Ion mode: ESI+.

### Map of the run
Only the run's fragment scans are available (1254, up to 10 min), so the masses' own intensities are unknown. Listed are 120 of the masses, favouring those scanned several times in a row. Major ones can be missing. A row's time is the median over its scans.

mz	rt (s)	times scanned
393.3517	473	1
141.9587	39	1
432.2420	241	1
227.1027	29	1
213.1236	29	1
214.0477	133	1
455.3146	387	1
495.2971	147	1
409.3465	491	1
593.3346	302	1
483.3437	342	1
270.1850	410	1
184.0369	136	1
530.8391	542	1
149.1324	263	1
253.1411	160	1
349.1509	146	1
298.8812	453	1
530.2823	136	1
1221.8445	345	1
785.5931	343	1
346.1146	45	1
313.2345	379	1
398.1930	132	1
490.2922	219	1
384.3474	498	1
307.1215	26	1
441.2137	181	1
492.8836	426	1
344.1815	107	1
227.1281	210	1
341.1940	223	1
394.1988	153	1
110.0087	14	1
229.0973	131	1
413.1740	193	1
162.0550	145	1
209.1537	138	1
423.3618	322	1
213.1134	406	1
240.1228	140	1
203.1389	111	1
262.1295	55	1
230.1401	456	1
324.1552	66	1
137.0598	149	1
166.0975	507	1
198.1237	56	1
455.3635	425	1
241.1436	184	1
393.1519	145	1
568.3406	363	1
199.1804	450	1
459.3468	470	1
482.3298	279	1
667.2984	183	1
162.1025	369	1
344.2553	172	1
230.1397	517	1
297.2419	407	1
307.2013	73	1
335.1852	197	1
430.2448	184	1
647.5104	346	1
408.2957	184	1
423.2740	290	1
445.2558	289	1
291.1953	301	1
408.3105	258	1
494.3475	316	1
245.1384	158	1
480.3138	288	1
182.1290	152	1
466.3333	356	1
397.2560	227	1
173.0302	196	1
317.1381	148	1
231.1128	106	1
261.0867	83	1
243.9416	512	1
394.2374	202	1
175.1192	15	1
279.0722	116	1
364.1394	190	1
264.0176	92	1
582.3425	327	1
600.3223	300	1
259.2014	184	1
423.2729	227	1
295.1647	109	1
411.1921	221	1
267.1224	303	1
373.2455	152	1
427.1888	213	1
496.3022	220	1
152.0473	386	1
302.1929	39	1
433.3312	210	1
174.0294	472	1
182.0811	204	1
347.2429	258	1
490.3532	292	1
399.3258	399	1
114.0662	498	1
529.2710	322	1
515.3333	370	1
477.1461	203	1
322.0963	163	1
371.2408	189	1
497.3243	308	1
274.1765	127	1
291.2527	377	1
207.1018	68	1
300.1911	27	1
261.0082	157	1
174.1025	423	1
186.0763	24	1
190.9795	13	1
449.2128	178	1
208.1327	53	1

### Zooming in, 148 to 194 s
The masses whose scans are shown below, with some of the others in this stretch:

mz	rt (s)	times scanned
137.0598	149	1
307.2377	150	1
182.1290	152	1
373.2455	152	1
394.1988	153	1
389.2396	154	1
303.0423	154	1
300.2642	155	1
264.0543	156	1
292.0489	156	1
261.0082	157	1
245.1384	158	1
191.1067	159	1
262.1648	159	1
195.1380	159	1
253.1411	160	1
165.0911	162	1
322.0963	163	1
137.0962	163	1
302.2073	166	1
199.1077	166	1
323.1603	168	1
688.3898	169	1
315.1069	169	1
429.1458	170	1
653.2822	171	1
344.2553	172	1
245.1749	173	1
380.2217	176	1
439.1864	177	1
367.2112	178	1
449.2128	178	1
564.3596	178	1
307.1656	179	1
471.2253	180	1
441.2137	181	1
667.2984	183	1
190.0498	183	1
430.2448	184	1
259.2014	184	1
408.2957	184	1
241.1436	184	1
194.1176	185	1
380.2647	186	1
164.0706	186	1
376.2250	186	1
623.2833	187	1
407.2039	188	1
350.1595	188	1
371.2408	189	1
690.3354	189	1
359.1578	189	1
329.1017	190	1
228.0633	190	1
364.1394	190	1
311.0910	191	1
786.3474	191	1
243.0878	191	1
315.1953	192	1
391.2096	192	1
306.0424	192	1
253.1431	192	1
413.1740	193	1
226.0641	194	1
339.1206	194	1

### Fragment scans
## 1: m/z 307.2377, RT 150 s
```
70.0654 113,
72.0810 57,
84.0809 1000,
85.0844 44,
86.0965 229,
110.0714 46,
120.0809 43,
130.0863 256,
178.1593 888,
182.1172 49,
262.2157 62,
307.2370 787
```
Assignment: Ion formula C18H31N2O2+; adduct and structure open. Estimated probability 0.98. Likely class: Carboxylic acids and derivatives.
Peaks:
  70.0654: C4H8N+
  72.0810: C4H10N+
  84.0809: C5H10N+
  86.0965: C5H12N+
  120.0809: C8H10N+
  130.0863: C6H12NO2+
  178.1593: C12H20N+
  182.1172: C10H16NO2+
  262.2157: C17H28NO+
  307.2370: C18H31N2O2+ precursor

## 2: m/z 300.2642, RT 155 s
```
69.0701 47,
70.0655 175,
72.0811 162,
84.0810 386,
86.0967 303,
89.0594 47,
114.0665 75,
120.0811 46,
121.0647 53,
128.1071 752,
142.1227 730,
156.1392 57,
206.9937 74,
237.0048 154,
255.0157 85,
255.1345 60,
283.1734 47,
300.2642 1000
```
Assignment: Ion formula C16H34N3O2+; adduct and structure open. Estimated probability 0.92.
Peaks:
  69.0701: C5H9+
  70.0655: C4H8N+
  72.0811: C4H10N+
  84.0810: C5H10N+
  86.0967: C5H12N+
  114.0665: C4H8N3O+
  120.0811: C8H10N+
  121.0647: C8H9O+
  128.1071: C7H14NO+
  142.1227: C8H16NO+
  156.1392: C9H18NO+
  300.2642: C16H34N3O2+ precursor

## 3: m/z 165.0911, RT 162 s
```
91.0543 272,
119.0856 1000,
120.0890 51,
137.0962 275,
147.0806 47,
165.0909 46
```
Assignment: Ion formula C10H13O2+; adduct and structure open. Estimated probability 1.00.
Peaks:
  91.0543: C7H7+
  119.0856: C9H11+
  137.0962: C9H13O+
  147.0806: C10H11O+
  165.0909: C10H13O2+ precursor

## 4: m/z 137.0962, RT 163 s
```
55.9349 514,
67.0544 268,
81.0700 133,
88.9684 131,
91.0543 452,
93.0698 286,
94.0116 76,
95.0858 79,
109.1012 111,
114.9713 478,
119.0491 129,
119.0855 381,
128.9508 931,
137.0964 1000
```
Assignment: Ion formula C9H13O+; adduct and structure open.

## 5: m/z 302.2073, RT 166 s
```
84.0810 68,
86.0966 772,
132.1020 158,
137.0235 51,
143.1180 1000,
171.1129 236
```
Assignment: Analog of ValylIsoleucine (CCC(C)C(NC(=O)C(N)C(C)C)C(=O)O); mass difference +71.0371, +C3H5NO. Formula C14H27N3O4, [M+H]+. Treat the relationship as a lead only.
Peaks:
  84.0810: C5H10N+
  86.0966: C5H12N+
  132.1020: C6H14NO2+
  143.1180: C7H15N2O+

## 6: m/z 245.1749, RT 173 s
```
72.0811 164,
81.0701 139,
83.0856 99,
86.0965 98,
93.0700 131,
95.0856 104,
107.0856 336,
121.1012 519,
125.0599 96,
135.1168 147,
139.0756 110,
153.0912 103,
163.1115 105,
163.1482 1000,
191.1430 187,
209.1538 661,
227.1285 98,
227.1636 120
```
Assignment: C13H25O4+; most likely C13H24O4 as [M+H]+. No structure assigned. Estimated probability 0.98.
Peaks:
  81.0701: C6H9+
  83.0856: C6H11+
  93.0700: C7H9+
  95.0856: C7H11+
  107.0856: C8H11+
  121.1012: C9H13+
  125.0599: C7H9O2+
  135.1168: C10H15+
  163.1115: C11H15O+
  163.1482: C12H19+
  191.1430: C13H19O+
  209.1538: C13H21O2+
  227.1636: C13H23O3+

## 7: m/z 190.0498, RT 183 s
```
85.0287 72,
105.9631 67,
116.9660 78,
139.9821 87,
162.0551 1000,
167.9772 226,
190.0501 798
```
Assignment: Likely Kynurenic acid, O=C(O)c1cc(=O)c2ccccc2[nH]1 or a close isomer (C10H7NO3, [M+H]+). Estimated probability 0.76. Likely class: Quinolines and derivatives.
Peaks:
  85.0287: C4H5O2+
  162.0551: C9H8NO2+
  190.0501: C10H8NO3+ precursor
Ranked candidates for C10H7NO3 [M+H]+:
  Kynurenic acid, O=C(O)c1cc(=O)c2ccccc2[nH]1: 38%
  something else: 62%

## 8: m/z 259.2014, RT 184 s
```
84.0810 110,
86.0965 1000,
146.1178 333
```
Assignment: [M+H]+ of C13H26N2O3; a weak lead is Leu-leu-ome, COC(=O)C(CC(C)C)NC(=O)C(N)CC(C)C or something close to it. Estimated probability 0.51. Likely class: Carboxylic acids and derivatives.
Peaks:
  84.0810: C5H10N+
  86.0965: C5H12N+
  146.1178: C7H16NO2+

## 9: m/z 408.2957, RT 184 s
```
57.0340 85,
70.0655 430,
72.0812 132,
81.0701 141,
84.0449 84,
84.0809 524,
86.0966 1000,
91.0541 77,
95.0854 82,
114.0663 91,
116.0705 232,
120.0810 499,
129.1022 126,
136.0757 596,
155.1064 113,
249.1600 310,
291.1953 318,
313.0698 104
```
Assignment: Ranked ion formulas (unconfirmed): C20H42NO7+ 0.66. Under C20H42NO7+: fragments: 291.1953 C18H27O3+, 155.1064 C9H15O2+, 95.0854 C7H11+, 91.0541 C7H7+, 81.0701 C6H9+, 57.0340 C3H5O+.

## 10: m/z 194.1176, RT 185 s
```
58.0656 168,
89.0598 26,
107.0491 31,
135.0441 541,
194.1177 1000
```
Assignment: [M]+ of C11H16NO2; best candidate, uncertain: (4-carboxyphenyl)methyl-trimethylazanium, C[N+](C)(C)Cc1ccc(C(=O)O)cc1. Estimated probability 0.58.
Peaks:
  58.0656: C3H8N+
  107.0491: C7H7O+
  135.0441: C8H7O2+
  194.1177: C11H16NO2+ precursor
Ranked candidates for C11H16NO2 [M]+:
  (4-carboxyphenyl)methyl-trimethylazanium, C[N+](C)(C)Cc1ccc(C(=O)O)cc1: 58%
  (3-carboxyphenyl)methyl-trimethylazanium, C[N+](C)(C)Cc1cccc(C(=O)O)c1: 6%
  something else: 36%

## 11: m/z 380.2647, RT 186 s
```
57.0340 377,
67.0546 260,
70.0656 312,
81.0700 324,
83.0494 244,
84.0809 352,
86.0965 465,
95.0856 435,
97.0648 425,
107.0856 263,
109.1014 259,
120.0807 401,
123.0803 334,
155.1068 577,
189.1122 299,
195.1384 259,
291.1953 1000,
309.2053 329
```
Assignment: Tentative composition C18H38NO7+. Estimated probability 0.78.
Peaks:
  57.0340: C3H5O+
  67.0546: C5H7+
  81.0700: C6H9+
  83.0494: C5H7O+
  95.0856: C7H11+
  97.0648: C6H9O+
  107.0856: C8H11+
  109.1014: C8H13+
  123.0803: C8H11O+
  155.1068: C9H15O2+
  189.1122: C9H17O4+
  195.1384: C12H19O2+
  291.1953: C18H27O3+
  309.2053: C18H29O4+

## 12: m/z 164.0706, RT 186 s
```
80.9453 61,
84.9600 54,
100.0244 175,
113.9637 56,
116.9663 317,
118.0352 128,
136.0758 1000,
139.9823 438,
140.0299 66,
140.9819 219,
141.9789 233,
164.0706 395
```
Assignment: Ion formula C9H10NO2+; adduct and structure open. This ion alone may not settle the call. Much of the strong signal is not assigned to this ion.

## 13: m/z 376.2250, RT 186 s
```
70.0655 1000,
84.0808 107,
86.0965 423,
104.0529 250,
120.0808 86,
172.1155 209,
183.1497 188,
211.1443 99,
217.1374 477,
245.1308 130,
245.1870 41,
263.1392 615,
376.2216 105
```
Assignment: C20H30N3O4+; most likely C20H29N3O4 as [M+H]+. No structure assigned. Estimated probability 0.75.
Peaks:
  70.0655: C4H8N+
  84.0808: C5H10N+
  86.0965: C5H12N+
  120.0808: C8H10N+
  183.1497: C10H19N2O+
  211.1443: C11H19N2O2+
  245.1870: C12H25N2O3+
  263.1392: C14H19N2O3+
  376.2216: C20H30N3O4+ precursor

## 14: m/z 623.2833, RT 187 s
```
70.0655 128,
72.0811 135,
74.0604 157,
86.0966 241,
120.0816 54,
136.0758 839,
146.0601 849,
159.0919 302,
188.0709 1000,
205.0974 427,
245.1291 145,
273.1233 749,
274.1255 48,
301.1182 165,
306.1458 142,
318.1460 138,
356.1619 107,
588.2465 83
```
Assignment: Tentative composition C31H39N6O8+. Estimated probability 0.76.
Peaks:
  70.0655: C4H8N+
  72.0811: C4H10N+
  74.0604: C3H8NO+
  86.0966: C5H12N+
  120.0816: C8H10N+
  136.0758: C8H10NO+
  146.0601: C9H8NO+
  159.0919: C10H11N2+
  188.0709: C11H10NO2+
  205.0974: C11H13N2O2+
  245.1291: C14H17N2O2+
  273.1233: C15H17N2O3+
  301.1182: C16H17N2O4+
  306.1458: C15H20N3O4+
  318.1460: C16H20N3O4+
  588.2465: C31H34N5O7+

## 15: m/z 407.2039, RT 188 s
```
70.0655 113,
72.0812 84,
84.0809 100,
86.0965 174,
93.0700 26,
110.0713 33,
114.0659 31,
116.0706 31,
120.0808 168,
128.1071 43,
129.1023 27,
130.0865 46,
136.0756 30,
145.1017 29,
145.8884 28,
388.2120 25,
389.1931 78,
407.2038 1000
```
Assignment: Ranked ion formulas (unconfirmed): C18H27N6O5+ 0.57. If right, neutral C18H26N6O5, [M+H]+. Under C18H27N6O5+: fragments: 389.1931 C18H25N6O4+, 145.1017 C11H13+, 136.0756 C8H10NO+, 130.0865 C6H12NO2+, 129.1023 C6H13N2O+, 128.1071 C7H14NO+, 120.0808 C8H10N+, 116.0706 C5H10NO2+, 114.0659 C4H8N3O+, 110.0713 C5H8N3+, 93.0700 C7H9+, 86.0965 C5H12N+, 84.0809 C5H10N+, 72.0812 C4H10N+, 70.0655 C4H8N+. Precursor loses H2O to 389.1931.

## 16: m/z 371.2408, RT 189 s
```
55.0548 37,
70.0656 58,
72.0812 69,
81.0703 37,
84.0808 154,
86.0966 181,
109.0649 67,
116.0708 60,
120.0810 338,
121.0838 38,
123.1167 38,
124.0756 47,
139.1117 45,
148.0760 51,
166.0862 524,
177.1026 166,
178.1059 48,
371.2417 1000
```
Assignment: Low-mass fragments fit 139.1117 C9H15O+, 124.0756 C7H10NO+, 123.1167 C9H15+, 120.0810 C8H10N+, 116.0708 C5H10NO2+, 109.0649 C7H9O+, 86.0966 C5H12N+, 84.0808 C5H10N+, 81.0703 C6H9+, 72.0812 C4H10N+, 70.0656 C4H8N+, 55.0548 C4H7+. Commonly read as 120.0810 (phenylalanine immonium), 86.0966 (leucine or isoleucine immonium), 84.0808 (lysine or pipecolate immonium), though other structures fit.

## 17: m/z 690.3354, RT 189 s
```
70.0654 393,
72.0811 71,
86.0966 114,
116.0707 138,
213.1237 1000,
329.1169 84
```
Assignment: C30H52N5O11S+; most likely C30H51N5O11S as [M+H]+. No structure assigned. Estimated probability 0.88.
Peaks:
  70.0654: C4H8N+
  72.0811: C4H10N+
  86.0966: C5H12N+
  116.0707: C5H10NO2+
  213.1237: C10H17N2O3+
Ranked candidates for C30H51N5O11S [M+H]+:
  CSCCC(NCC(=O)C(O)C(O)C(O)CO)C(=O)NC(C)C(=O)NC(CC(C)C)C(=O)N1CCCC1C(=O)N1CCCC1C(=O)O (in silico): 20%
  something else: 80%

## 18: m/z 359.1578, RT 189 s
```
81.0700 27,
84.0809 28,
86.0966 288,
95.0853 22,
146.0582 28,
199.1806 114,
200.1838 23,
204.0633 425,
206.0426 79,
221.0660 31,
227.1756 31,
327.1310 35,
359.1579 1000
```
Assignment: C17H24N2NaO5+; most likely C17H24N2O5 as [M+Na]+. No structure assigned. Estimated probability 0.76.
Peaks:
  81.0700: C6H9+
  84.0809: C5H10N+
  86.0966: C5H12N+
  95.0853: C7H11+
  146.0582: C7H9NNaO+
  204.0633: C9H11NNaO3+
  206.0426: C8H9NNaO4+
  327.1310: C16H20N2NaO4+
  359.1579: C17H24N2NaO5+ precursor

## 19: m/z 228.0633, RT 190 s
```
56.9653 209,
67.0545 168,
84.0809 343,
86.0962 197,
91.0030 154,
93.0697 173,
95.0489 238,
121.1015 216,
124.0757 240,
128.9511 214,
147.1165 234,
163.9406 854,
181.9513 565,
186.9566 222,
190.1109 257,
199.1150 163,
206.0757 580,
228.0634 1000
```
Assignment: Reads as inorganic or metal-containing ion. This scan alone may not settle the call. Estimated probability 0.78.

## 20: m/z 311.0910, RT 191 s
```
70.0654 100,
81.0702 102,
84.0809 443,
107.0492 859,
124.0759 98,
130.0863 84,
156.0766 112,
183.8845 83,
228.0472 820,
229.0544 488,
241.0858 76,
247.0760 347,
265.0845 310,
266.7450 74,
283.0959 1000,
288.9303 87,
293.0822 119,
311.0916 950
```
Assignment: Precursor loses CO to 283.0959, CH2O2 + H2O to 247.0760. Low-mass fragments fit 156.0766 C6H10N3O2+, 130.0863 C6H12NO2+, 124.0759 C7H10NO+, 107.0492 C7H7O+, 84.0809 C5H10N+, 81.0702 C6H9+, 70.0654 C4H8N+. Commonly read as 84.0809 (lysine or pipecolate immonium), though other structures fit.

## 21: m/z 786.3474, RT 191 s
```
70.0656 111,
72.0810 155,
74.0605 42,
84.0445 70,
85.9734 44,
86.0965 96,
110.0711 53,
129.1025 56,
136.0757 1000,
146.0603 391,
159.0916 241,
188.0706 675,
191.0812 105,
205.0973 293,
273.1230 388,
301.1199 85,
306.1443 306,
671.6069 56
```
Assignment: Low-mass fragments fit 159.0916 C10H11N2+, 136.0757 C8H10NO+, 129.1025 C6H13N2O+, 110.0711 C5H8N3+, 86.0965 C5H12N+, 84.0445 C4H6NO+, 72.0810 C4H10N+, 70.0656 C4H8N+. Commonly read as 159.0916 (tryptophan immonium), 136.0757 (tyrosine immonium), though other structures fit.

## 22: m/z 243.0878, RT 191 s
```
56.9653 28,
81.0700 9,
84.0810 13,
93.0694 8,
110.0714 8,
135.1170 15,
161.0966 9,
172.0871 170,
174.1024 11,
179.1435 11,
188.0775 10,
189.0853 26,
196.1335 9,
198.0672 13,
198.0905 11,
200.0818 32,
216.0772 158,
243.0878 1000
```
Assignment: [M+H]+ of C12H10N4O2, probably lumichrome, Cc1cc2nc3[nH]c(=O)[nH]c(=O)c3nc2cc1C. Estimated probability 0.74. Likely class: Pteridines and derivatives.
Peaks:
  172.0871: C10H10N3+
  198.0672: C11H8N3O+
  200.0818: C11H10N3O+
  216.0772: C11H10N3O2+
  243.0878: C12H11N4O2+ precursor
Ranked candidates for C12H10N4O2 [M+H]+:
  lumichrome, Cc1cc2nc3[nH]c(=O)[nH]c(=O)c3nc2cc1C: 74%
  8,9-dimethyl-1H-pyrimido[5,4-c]cinnoline-2,4-dione, Cc1cc2nnc3c(=O)[nH]c(=O)[nH]c3c2cc1C: 5%
  something else: 21%

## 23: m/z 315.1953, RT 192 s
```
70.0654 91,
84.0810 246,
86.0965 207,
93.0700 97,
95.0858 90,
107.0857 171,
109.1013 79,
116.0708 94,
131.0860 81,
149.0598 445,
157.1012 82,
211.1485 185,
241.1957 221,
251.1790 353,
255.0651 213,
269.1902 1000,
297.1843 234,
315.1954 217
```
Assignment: The ion is best explained as C20H27O3+.
Peaks:
  93.0700: C7H9+
  95.0858: C7H11+
  107.0857: C8H11+
  109.1013: C8H13+
  131.0860: C10H11+
  149.0598: C9H9O2+
  157.1012: C12H13+
  211.1485: C16H19+
  241.1957: C18H25+
  251.1790: C19H23+
  269.1902: C19H25O+
  297.1843: C20H25O2+
  315.1954: C20H27O3+ precursor

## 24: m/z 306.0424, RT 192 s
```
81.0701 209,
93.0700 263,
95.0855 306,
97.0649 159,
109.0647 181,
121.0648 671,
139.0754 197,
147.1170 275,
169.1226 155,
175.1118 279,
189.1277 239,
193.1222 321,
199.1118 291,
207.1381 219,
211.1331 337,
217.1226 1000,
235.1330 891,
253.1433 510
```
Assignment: Low-mass fragments fit 121.0648 C8H9O+, 109.0647 C7H9O+, 97.0649 C6H9O+, 95.0855 C7H11+, 93.0700 C7H9+, 81.0701 C6H9+.

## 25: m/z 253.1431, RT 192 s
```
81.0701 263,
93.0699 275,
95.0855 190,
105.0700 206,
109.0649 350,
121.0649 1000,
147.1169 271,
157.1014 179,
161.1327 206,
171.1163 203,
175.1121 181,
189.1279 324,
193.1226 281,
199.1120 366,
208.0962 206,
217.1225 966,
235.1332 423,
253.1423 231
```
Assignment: Precursor loses H2O to 235.1332, 2 H2O to 217.1225, 3 H2O to 199.1120, CH2O2 + H2O to 189.1279. Low-mass fragments fit 161.1327 C12H17+, 147.1169 C11H15+, 121.0649 C8H9O+, 109.0649 C7H9O+, 105.0700 C8H9+, 95.0855 C7H11+, 93.0699 C7H9+, 81.0701 C6H9+.

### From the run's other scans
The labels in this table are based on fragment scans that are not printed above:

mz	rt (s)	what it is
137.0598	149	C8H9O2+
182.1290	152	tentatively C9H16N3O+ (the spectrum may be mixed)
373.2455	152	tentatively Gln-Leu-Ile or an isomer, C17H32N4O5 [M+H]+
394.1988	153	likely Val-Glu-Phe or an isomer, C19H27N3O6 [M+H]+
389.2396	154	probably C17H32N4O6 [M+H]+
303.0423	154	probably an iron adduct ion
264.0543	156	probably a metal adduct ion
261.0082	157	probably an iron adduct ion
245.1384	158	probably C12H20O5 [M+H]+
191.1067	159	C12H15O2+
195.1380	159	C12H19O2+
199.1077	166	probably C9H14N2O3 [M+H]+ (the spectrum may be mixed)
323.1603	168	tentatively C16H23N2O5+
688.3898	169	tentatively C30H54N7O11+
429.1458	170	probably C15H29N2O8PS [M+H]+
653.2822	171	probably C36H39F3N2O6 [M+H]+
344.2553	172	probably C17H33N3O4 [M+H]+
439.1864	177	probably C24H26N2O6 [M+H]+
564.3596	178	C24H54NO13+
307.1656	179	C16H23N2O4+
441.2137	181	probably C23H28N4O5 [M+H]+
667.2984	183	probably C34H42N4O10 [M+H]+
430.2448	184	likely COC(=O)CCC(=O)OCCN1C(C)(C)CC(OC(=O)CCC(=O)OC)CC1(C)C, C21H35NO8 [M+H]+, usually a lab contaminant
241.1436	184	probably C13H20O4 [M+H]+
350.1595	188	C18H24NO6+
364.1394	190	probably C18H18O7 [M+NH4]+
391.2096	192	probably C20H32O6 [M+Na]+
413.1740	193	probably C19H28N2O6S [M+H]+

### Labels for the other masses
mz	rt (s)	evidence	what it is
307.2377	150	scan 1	C18H31N2O2+
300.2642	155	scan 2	C16H34N3O2+
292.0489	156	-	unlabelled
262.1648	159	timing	probably [M+NH4]+ of the molecule that gives 245.1384 (C12H20O5)
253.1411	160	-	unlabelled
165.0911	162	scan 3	C10H13O2+
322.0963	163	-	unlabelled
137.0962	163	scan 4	probably C9H13O+
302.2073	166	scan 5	probably C14H27N3O4 [M+H]+
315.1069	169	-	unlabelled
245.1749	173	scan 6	probably C13H24O4 [M+H]+
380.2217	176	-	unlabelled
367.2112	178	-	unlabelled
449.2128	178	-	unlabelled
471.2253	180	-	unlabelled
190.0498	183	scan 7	likely Kynurenic acid or an isomer, C10H7NO3 [M+H]+
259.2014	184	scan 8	tentatively Leu-leu-ome or an isomer, C13H26N2O3 [M+H]+
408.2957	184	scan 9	unlabelled
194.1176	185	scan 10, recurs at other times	tentatively (4-carboxyphenyl)methyl-trimethylazanium, C11H16NO2 [M]+, usually a lab contaminant (perhaps background, or a peak's tail)
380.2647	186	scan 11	tentatively C18H38NO7+
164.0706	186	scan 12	probably C9H10NO2+ (the spectrum may be mixed)
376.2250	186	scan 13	probably C20H29N3O4 [M+H]+
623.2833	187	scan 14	tentatively C31H39N6O8+
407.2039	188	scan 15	unlabelled
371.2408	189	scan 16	unlabelled
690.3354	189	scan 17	probably C30H51N5O11S [M+H]+
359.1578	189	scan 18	probably C17H24N2O5 [M+Na]+
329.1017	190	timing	probably [M+H-H2O]+ of the molecule that gives 364.1394 (C18H18O7)
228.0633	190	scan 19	probably an inorganic or metal-containing ion
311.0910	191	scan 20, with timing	probably [M+H-2H2O]+ of the molecule that gives 364.1394 (C18H18O7)
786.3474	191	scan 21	unlabelled
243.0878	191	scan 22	likely lumichrome, C12H10N4O2 [M+H]+
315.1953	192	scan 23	C20H27O3+
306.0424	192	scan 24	unlabelled
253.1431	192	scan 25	unlabelled
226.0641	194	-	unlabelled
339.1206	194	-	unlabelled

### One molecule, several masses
- At 158 s, 2 masses probably come from one molecule, C12H20O5: 245.1384 [M+H]+ and 262.1648 [M+NH4]+.
- At 190 s, 3 masses probably come from one molecule, C18H18O7: 364.1394 [M+NH4]+, 329.1017 [M+H-H2O]+ and 311.0910 [M+H-2H2O]+.